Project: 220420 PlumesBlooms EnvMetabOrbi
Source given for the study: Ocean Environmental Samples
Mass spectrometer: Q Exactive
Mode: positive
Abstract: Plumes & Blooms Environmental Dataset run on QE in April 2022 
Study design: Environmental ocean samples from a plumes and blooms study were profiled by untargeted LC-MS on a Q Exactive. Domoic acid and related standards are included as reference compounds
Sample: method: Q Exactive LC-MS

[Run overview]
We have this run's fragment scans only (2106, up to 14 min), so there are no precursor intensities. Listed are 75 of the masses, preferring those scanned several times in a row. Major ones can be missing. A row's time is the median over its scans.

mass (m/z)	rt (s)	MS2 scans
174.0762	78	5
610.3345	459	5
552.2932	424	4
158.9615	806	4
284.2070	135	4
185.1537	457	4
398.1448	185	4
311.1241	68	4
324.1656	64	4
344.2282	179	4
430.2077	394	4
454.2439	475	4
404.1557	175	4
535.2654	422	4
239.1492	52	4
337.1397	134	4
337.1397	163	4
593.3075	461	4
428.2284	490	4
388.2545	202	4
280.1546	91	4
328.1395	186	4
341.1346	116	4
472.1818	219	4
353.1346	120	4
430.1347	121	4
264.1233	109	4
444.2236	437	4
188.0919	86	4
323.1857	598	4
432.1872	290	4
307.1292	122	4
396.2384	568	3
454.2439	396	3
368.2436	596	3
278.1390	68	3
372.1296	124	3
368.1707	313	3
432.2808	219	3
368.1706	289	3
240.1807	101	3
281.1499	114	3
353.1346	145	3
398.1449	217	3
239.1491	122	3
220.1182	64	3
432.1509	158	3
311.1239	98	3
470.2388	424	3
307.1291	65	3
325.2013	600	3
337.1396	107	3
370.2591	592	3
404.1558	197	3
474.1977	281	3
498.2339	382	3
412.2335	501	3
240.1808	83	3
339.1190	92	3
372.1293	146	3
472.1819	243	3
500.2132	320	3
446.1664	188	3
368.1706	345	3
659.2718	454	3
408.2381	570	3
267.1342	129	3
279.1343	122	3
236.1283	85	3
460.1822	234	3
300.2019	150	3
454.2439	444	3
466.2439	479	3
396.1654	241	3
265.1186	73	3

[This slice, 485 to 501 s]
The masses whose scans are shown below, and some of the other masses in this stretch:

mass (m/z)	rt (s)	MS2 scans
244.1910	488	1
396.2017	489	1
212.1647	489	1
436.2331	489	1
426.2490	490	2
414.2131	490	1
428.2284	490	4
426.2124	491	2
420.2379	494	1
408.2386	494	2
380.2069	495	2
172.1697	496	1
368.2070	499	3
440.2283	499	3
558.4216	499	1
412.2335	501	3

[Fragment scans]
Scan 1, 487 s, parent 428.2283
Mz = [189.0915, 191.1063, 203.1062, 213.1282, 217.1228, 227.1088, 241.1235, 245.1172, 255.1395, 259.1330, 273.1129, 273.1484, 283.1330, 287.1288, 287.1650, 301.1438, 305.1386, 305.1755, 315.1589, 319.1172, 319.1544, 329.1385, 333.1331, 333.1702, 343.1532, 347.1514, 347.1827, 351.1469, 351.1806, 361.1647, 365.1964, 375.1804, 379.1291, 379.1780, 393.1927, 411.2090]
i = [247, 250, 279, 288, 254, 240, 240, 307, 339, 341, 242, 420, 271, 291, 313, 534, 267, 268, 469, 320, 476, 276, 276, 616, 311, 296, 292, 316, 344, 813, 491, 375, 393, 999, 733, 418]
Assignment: C21H34NO8+; most likely C21H30O8 as [M+NH4]+. No structure assigned.
Fragment ions:
  375.1804 C21H27O6+
  365.1964 C20H29O6+
  361.1647 C20H25O6+
  351.1806 C19H27O6+
  333.1702 C19H25O5+
  333.1331 C18H21O6+
  329.1385 C19H21O5+
  319.1544 C18H23O5+
  315.1589 C19H23O4+
  305.1755 C18H25O4+
  301.1438 C18H21O4+
  287.1650 C18H23O3+
  283.1330 C18H19O3+
  217.1228 C14H17O2+
  213.1282 C15H17O+
  203.1062 C13H15O2+
  191.1063 C12H15O2+
  189.0915 C12H13O2+

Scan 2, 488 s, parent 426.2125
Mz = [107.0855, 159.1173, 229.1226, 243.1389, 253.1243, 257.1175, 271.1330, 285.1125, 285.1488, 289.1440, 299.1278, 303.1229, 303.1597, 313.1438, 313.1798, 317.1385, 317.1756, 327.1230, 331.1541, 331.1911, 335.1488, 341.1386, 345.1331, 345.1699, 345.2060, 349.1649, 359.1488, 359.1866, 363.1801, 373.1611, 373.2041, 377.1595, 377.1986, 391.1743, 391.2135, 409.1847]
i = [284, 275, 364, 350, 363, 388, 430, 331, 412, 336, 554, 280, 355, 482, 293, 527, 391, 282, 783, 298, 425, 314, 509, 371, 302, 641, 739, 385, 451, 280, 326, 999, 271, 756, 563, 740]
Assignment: C21H32NO8+; most likely C21H28O8 as [M+NH4]+. No structure assigned.
Fragment ions:
  377.1595 C20H25O7+
  363.1801 C20H27O6+
  359.1488 C20H23O6+
  349.1649 C19H25O6+
  345.1699 C20H25O5+
  345.1331 C19H21O6+
  341.1386 C20H21O5+
  335.1488 C18H23O6+
  331.1911 C20H27O4+
  331.1541 C19H23O5+
  327.1230 C19H19O5+
  317.1756 C19H25O4+
  317.1385 C18H21O5+
  313.1798 C20H25O3+
  313.1438 C19H21O4+
  303.1597 C18H23O4+
  299.1278 C18H19O4+
  289.1440 C17H21O4+
  285.1488 C18H21O3+
  243.1389 C16H19O2+
  229.1226 C15H17O2+
  159.1173 C12H15+
  107.0855 C8H11+

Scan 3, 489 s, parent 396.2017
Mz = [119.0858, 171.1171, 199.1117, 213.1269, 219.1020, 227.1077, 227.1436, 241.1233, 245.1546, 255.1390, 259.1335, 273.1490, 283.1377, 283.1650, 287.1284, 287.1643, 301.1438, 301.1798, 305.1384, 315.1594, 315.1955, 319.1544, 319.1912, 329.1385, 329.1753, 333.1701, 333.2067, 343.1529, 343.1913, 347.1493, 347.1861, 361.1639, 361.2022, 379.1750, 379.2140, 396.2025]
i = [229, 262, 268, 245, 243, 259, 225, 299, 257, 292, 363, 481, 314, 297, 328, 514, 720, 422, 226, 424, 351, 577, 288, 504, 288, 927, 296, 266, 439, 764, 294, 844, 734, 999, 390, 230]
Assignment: C20H30NO7+; most likely C20H26O7 as [M+NH4]+. No structure assigned.
Fragment ions:
  396.2025 C20H30NO7+ precursor
  379.1750 C20H27O7+
  361.1639 C20H25O6+
  347.1493 C19H23O6+
  333.1701 C19H25O5+
  329.1385 C19H21O5+
  319.1912 C19H27O4+
  319.1544 C18H23O5+
  315.1594 C19H23O4+
  305.1384 C17H21O5+
  301.1798 C19H25O3+
  301.1438 C18H21O4+
  287.1643 C18H23O3+
  287.1284 C17H19O4+
  273.1490 C17H21O3+
  259.1335 C16H19O3+
  255.1390 C17H19O2+
  245.1546 C16H21O2+
  227.1436 C16H19O+
  219.1020 C13H15O3+
  213.1269 C15H17O+
  199.1117 C14H15O+
  171.1171 C13H15+
  119.0858 C9H11+

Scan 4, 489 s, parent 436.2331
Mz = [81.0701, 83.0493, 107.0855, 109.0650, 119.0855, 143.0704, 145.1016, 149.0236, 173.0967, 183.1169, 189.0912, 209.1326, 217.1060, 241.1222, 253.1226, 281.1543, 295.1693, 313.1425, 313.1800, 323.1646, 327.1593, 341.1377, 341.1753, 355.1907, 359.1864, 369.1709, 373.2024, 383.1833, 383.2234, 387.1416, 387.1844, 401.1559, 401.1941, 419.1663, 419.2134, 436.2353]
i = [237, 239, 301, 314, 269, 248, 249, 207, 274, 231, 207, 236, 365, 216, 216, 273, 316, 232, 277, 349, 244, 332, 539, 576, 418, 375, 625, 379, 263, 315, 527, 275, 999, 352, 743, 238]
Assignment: C23H34NO7+; most likely C23H30O7 as [M+NH4]+. No structure assigned.
Fragment ions:
  436.2353 C23H34NO7+ precursor
  373.2024 C22H29O5+
  369.1709 C22H25O5+
  359.1864 C21H27O5+
  355.1907 C22H27O4+
  341.1753 C21H25O4+
  341.1377 C20H21O5+
  327.1593 C20H23O4+
  323.1646 C21H23O3+
  313.1800 C20H25O3+
  295.1693 C20H23O2+
  241.1222 C16H17O2+
  209.1326 C16H17+
  189.0912 C12H13O2+
  183.1169 C14H15+
  173.0967 C12H13O+
  149.0236 C8H5O3+
  145.1016 C11H13+
  143.0704 C7H11O3+
  119.0855 C9H11+
  109.0650 C7H9O+
  107.0855 C8H11+
  83.0493 C5H7O+
  81.0701 C6H9+

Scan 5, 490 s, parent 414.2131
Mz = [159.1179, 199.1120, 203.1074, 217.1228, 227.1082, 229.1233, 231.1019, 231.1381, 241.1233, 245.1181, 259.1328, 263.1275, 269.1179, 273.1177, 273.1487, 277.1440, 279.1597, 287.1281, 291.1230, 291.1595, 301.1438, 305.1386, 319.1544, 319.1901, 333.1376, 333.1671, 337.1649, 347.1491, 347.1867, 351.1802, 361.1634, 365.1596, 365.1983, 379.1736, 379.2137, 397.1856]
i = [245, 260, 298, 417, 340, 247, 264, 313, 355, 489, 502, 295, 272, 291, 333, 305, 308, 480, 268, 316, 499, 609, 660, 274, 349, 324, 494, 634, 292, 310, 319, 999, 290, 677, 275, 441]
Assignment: C20H32NO8+; most likely C20H28O8 as [M+NH4]+. No structure assigned.
Fragment ions:
  397.1856 C20H29O8+
  365.1596 C19H25O7+
  351.1802 C19H27O6+
  347.1491 C19H23O6+
  337.1649 C18H25O6+
  319.1901 C19H27O4+
  319.1544 C18H23O5+
  305.1386 C17H21O5+
  301.1438 C18H21O4+
  291.1595 C17H23O4+
  287.1281 C17H19O4+
  279.1597 C16H23O4+
  277.1440 C16H21O4+
  273.1487 C17H21O3+
  269.1179 C17H17O3+
  263.1275 C15H19O4+
  231.1381 C15H19O2+
  217.1228 C14H17O2+
  203.1074 C13H15O2+
  199.1120 C14H15O+
  159.1179 C12H15+

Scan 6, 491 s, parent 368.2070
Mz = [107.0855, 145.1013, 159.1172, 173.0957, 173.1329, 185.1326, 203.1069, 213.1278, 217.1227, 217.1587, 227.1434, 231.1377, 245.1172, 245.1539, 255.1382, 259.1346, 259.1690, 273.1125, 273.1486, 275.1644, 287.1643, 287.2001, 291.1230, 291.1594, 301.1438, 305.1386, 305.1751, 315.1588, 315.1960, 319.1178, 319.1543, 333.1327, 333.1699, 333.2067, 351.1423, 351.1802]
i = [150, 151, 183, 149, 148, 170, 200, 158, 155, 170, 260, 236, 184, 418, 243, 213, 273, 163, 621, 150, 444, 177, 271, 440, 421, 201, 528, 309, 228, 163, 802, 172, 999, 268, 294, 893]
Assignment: C19H30NO6+; most likely C19H26O6 as [M+NH4]+. No structure assigned.
Fragment ions:
  351.1802 C19H27O6+
  333.1699 C19H25O5+
  319.1543 C18H23O5+
  315.1588 C19H23O4+
  305.1751 C18H25O4+
  305.1386 C17H21O5+
  301.1438 C18H21O4+
  291.1594 C17H23O4+
  291.1230 C16H19O5+
  287.1643 C18H23O3+
  275.1644 C17H23O3+
  273.1486 C17H21O3+
  273.1125 C16H17O4+
  259.1690 C17H23O2+
  255.1382 C17H19O2+
  245.1539 C16H21O2+
  231.1377 C15H19O2+
  227.1434 C16H19O+
  217.1587 C15H21O+
  217.1227 C14H17O2+
  203.1069 C13H15O2+
  185.1326 C14H17+
  173.1329 C13H17+
  173.0957 C12H13O+
  159.1172 C12H15+
  145.1013 C11H13+
  107.0855 C8H11+

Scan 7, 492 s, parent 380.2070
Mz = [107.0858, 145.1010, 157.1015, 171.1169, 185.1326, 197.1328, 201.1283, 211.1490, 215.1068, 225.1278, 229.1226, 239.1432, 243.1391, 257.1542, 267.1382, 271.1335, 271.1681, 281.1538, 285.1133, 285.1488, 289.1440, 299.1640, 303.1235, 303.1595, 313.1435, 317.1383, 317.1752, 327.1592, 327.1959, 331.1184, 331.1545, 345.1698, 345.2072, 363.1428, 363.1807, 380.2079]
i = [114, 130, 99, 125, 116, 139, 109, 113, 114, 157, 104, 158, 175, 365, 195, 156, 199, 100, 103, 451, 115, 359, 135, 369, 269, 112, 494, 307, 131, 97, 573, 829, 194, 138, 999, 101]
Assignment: C20H30NO6+; most likely C20H26O6 as [M+NH4]+. No structure assigned.
Fragment ions:
  380.2079 C20H30NO6+ precursor
  363.1807 C20H27O6+
  345.1698 C20H25O5+
  331.1545 C19H23O5+
  327.1592 C20H23O4+
  317.1752 C19H25O4+
  317.1383 C18H21O5+
  313.1435 C19H21O4+
  303.1595 C18H23O4+
  303.1235 C17H19O5+
  299.1640 C19H23O3+
  289.1440 C17H21O4+
  285.1488 C18H21O3+
  285.1133 C17H17O4+
  281.1538 C19H21O2+
  271.1335 C17H19O3+
  267.1382 C18H19O2+
  257.1542 C17H21O2+
  243.1391 C16H19O2+
  239.1432 C17H19O+
  229.1226 C15H17O2+
  215.1068 C14H15O2+
  211.1490 C16H19+
  201.1283 C14H17O+
  197.1328 C15H17+
  185.1326 C14H17+
  171.1169 C13H15+
  157.1015 C12H13+
  145.1010 C11H13+
  107.0858 C8H11+

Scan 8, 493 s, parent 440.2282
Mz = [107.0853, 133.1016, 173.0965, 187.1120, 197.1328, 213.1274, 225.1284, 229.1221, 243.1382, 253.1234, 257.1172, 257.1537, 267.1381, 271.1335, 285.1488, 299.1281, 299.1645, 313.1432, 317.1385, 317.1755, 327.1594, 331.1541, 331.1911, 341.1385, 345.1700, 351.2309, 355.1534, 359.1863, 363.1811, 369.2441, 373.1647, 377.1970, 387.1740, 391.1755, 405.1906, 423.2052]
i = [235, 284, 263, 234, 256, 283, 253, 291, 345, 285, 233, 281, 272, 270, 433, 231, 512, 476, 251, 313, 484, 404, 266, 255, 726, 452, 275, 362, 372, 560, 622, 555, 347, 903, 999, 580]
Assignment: C22H34NO8+; most likely C22H30O8 as [M+NH4]+. No structure assigned.
Fragment ions:
  405.1906 C22H29O7+
  391.1755 C21H27O7+
  377.1970 C21H29O6+
  373.1647 C21H25O6+
  363.1811 C20H27O6+
  359.1863 C21H27O5+
  355.1534 C21H23O5+
  345.1700 C20H25O5+
  341.1385 C20H21O5+
  331.1911 C20H27O4+
  331.1541 C19H23O5+
  327.1594 C20H23O4+
  317.1755 C19H25O4+
  313.1432 C19H21O4+
  299.1645 C19H23O3+
  257.1537 C17H21O2+
  243.1382 C16H19O2+
  229.1221 C15H17O2+
  225.1284 C16H17O+
  213.1274 C15H17O+
  197.1328 C15H17+
  187.1120 C13H15O+
  173.0965 C12H13O+
  133.1016 C10H13+
  107.0853 C8H11+

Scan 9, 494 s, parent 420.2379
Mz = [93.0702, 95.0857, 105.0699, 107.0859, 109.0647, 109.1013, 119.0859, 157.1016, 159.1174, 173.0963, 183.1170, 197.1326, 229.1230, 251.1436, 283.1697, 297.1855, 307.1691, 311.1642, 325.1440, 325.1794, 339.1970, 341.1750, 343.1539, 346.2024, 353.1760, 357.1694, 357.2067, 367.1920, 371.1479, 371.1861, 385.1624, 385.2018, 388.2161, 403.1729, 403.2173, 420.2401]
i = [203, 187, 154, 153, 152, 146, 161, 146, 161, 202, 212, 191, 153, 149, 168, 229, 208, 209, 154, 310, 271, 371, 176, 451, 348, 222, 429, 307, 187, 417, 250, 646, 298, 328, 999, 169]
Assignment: Composition C23H34NO6+; not identified further.
Fragment ions:
  420.2401 C23H34NO6+ precursor
  385.2018 C23H29O5+
  371.1861 C22H27O5+
  367.1920 C23H27O4+
  357.2067 C22H29O4+
  357.1694 C21H25O5+
  353.1760 C22H25O4+
  346.2024 C20H28NO4+
  343.1539 C20H23O5+
  341.1750 C21H25O4+
  339.1970 C22H27O3+
  325.1794 C21H25O3+
  325.1440 C20H21O4+
  311.1642 C20H23O3+
  307.1691 C21H23O2+
  297.1855 C20H25O2+
  283.1697 C19H23O2+
  229.1230 C15H17O2+
  197.1326 C15H17+
  183.1170 C14H15+
  173.0963 C12H13O+
  159.1174 C12H15+
  157.1016 C12H13+
  119.0859 C9H11+
  109.1013 C8H13+
  109.0647 C7H9O+
  107.0859 C8H11+
  105.0699 C8H9+
  95.0857 C7H11+
  93.0702 C7H9+

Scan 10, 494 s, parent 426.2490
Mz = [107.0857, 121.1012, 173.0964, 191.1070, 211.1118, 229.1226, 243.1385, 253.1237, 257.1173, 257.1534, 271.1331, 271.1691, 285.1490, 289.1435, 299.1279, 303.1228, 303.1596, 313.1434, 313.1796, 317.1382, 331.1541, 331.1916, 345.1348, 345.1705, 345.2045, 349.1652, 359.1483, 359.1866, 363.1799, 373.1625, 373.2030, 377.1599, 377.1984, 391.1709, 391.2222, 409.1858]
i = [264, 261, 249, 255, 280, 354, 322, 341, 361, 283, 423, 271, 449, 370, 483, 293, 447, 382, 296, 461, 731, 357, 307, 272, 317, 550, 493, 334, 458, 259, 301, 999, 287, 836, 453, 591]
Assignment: C22H36NO7+; most likely C22H32O7 as [M+NH4]+. No structure assigned. Some main peaks are unassigned, so the spectrum may be mixed.

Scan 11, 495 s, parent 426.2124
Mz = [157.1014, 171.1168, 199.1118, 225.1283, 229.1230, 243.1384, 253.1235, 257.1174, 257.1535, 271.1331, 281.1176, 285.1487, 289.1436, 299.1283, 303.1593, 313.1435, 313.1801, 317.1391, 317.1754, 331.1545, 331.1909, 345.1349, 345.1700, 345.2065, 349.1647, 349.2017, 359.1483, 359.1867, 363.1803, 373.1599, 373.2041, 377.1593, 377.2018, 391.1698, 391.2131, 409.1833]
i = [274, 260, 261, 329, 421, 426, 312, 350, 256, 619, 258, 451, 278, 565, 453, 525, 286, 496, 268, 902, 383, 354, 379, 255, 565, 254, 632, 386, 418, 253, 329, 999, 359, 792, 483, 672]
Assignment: C21H32NO8+; most likely C21H28O8 as [M+NH4]+. No structure assigned.
Fragment ions:
  377.1593 C20H25O7+
  363.1803 C20H27O6+
  359.1483 C20H23O6+
  349.2017 C20H29O5+
  349.1647 C19H25O6+
  345.1700 C20H25O5+
  331.1909 C20H27O4+
  331.1545 C19H23O5+
  317.1754 C19H25O4+
  317.1391 C18H21O5+
  313.1801 C20H25O3+
  313.1435 C19H21O4+
  303.1593 C18H23O4+
  299.1283 C18H19O4+
  289.1436 C17H21O4+
  285.1487 C18H21O3+
  281.1176 C18H17O3+
  257.1535 C17H21O2+
  243.1384 C16H19O2+
  229.1230 C15H17O2+
  225.1283 C16H17O+
  199.1118 C14H15O+
  171.1168 C13H15+
  157.1014 C12H13+

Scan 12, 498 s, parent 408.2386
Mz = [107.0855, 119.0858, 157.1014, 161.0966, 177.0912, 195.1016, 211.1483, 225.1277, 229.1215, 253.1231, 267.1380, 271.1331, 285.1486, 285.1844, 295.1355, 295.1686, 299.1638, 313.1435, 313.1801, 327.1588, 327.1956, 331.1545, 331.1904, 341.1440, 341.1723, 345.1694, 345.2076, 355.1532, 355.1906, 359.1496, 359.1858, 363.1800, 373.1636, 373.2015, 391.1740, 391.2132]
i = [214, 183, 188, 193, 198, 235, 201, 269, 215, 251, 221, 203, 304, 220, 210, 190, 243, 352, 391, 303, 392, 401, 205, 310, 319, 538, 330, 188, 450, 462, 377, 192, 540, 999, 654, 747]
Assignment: C22H34NO6+; most likely C22H30O6 as [M+NH4]+. No structure assigned.
Fragment ions:
  391.2132 C22H31O6+
  373.2015 C22H29O5+
  363.1800 C20H27O6+
  359.1858 C21H27O5+
  355.1906 C22H27O4+
  345.1694 C20H25O5+
  331.1904 C20H27O4+
  331.1545 C19H23O5+
  327.1956 C21H27O3+
  327.1588 C20H23O4+
  313.1801 C20H25O3+
  313.1435 C19H21O4+
  299.1638 C19H23O3+
  285.1844 C19H25O2+
  211.1483 C16H19+
  195.1016 C11H15O3+
  177.0912 C11H13O2+
  161.0966 C11H13O+
  157.1014 C12H13+
  119.0858 C9H11+
  107.0855 C8H11+

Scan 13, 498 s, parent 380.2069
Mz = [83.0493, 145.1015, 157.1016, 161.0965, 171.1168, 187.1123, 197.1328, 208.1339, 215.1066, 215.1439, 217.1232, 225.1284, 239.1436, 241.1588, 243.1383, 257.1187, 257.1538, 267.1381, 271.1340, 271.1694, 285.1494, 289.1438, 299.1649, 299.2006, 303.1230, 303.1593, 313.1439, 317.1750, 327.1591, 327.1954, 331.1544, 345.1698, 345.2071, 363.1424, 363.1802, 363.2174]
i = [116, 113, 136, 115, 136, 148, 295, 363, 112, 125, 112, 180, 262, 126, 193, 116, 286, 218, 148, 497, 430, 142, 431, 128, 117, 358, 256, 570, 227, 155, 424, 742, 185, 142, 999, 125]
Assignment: Composition C20H30NO6+; not identified further.
Fragment ions:
  363.1802 C20H27O6+
  345.1698 C20H25O5+
  331.1544 C19H23O5+
  327.1591 C20H23O4+
  317.1750 C19H25O4+
  313.1439 C19H21O4+
  303.1593 C18H23O4+
  303.1230 C17H19O5+
  299.1649 C19H23O3+
  289.1438 C17H21O4+
  285.1494 C18H21O3+
  271.1694 C18H23O2+
  271.1340 C17H19O3+
  267.1381 C18H19O2+
  257.1538 C17H21O2+
  243.1383 C16H19O2+
  241.1588 C17H21O+
  239.1436 C17H19O+
  217.1232 C14H17O2+
  215.1439 C15H19O+
  215.1066 C14H15O2+
  208.1339 C12H18NO2+
  197.1328 C15H17+
  187.1123 C13H15O+
  171.1168 C13H15+
  161.0965 C11H13O+
  157.1016 C12H13+
  145.1015 C11H13+
  83.0493 C5H7O+

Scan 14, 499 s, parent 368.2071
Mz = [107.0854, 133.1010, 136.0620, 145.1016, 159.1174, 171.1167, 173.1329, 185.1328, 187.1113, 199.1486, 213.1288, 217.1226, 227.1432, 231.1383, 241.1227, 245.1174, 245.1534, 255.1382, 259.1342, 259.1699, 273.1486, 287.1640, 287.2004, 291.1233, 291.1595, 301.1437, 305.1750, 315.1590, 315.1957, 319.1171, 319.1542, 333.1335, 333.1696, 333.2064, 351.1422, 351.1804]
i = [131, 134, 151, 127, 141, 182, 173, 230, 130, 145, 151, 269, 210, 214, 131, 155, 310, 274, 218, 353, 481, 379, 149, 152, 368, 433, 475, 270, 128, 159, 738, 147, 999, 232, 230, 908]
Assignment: C19H30NO6+; most likely C19H26O6 as [M+NH4]+. No structure assigned.
Fragment ions:
  351.1804 C19H27O6+
  333.1696 C19H25O5+
  319.1542 C18H23O5+
  315.1590 C19H23O4+
  305.1750 C18H25O4+
  301.1437 C18H21O4+
  291.1595 C17H23O4+
  291.1233 C16H19O5+
  287.1640 C18H23O3+
  273.1486 C17H21O3+
  259.1699 C17H23O2+
  255.1382 C17H19O2+
  245.1534 C16H21O2+
  241.1227 C16H17O2+
  231.1383 C15H19O2+
  227.1432 C16H19O+
  217.1226 C14H17O2+
  199.1486 C15H19+
  187.1113 C13H15O+
  185.1328 C14H17+
  173.1329 C13H17+
  171.1167 C13H15+
  159.1174 C12H15+
  145.1016 C11H13+
  133.1010 C10H13+
  107.0854 C8H11+

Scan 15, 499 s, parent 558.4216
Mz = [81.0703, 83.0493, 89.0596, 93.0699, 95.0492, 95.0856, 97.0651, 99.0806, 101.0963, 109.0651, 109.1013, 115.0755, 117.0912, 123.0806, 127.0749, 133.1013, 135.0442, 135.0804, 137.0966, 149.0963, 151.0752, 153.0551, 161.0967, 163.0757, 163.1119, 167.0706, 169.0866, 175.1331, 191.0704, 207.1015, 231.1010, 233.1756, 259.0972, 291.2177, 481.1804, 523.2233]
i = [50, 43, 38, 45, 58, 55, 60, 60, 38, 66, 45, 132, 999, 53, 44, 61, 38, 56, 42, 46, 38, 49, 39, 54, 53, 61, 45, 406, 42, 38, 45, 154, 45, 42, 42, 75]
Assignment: Tentatively PPG (9), CC(O)COC(C)COC(C)COC(C)COC(C)COC(C)COC(C)COC(C)COC(C)CO (C27H56O10, [M+NH4]+). Likely class: Organooxygen compounds.
Chance of each structure for C27H56O10 [M+NH4]+:
  PPG (9), CC(O)COC(C)COC(C)COC(C)COC(C)COC(C)COC(C)COC(C)COC(C)CO: 61%
  other: 39%
Fragment ions:
  291.2177 C15H31O5+
  233.1756 C12H25O4+
  231.1010 C14H15O3+
  191.0704 C11H11O3+
  175.1331 C9H19O3+
  169.0866 C9H13O3+
  167.0706 C9H11O3+
  163.1119 C11H15O+
  163.0757 C10H11O2+
  153.0551 C8H9O3+
  149.0963 C10H13O+
  137.0966 C9H13O+
  135.0804 C9H11O+
  133.1013 C10H13+
  127.0749 C7H11O2+
  123.0806 C8H11O+
  117.0912 C6H13O2+
  115.0755 C6H11O2+
  109.1013 C8H13+
  109.0651 C7H9O+
  99.0806 C6H11O+
  97.0651 C6H9O+
  95.0856 C7H11+
  95.0492 C6H7O+
  93.0699 C7H9+
  83.0493 C5H7O+
  81.0703 C6H9+

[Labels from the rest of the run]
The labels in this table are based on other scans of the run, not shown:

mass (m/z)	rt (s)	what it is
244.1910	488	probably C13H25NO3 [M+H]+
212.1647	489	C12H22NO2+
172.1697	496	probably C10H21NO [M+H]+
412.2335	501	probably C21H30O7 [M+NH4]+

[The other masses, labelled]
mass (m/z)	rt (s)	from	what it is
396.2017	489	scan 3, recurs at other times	probably C20H26O7 [M+NH4]+ (perhaps background, or a peak's tail)
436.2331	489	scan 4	probably C23H30O7 [M+NH4]+
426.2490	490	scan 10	probably C22H32O7 [M+NH4]+ (the spectrum may be mixed)
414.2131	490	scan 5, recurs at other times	probably C20H28O8 [M+NH4]+ (perhaps background, or a peak's tail)
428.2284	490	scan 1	probably C21H30O8 [M+NH4]+
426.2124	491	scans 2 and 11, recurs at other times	probably C21H28O8 [M+NH4]+ (perhaps background, or a peak's tail)
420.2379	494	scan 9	C23H34NO6+
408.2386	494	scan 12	probably C22H30O6 [M+NH4]+
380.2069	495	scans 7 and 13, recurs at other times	probably C20H26O6 [M+NH4]+ (perhaps background, or a peak's tail)
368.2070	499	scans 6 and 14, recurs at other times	probably C19H26O6 [M+NH4]+ (perhaps background, or a peak's tail)
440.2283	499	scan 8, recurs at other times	probably C22H30O8 [M+NH4]+ (perhaps background, or a peak's tail)
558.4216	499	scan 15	tentatively PPG (9), C27H56O10 [M+NH4]+, usually a lab contaminant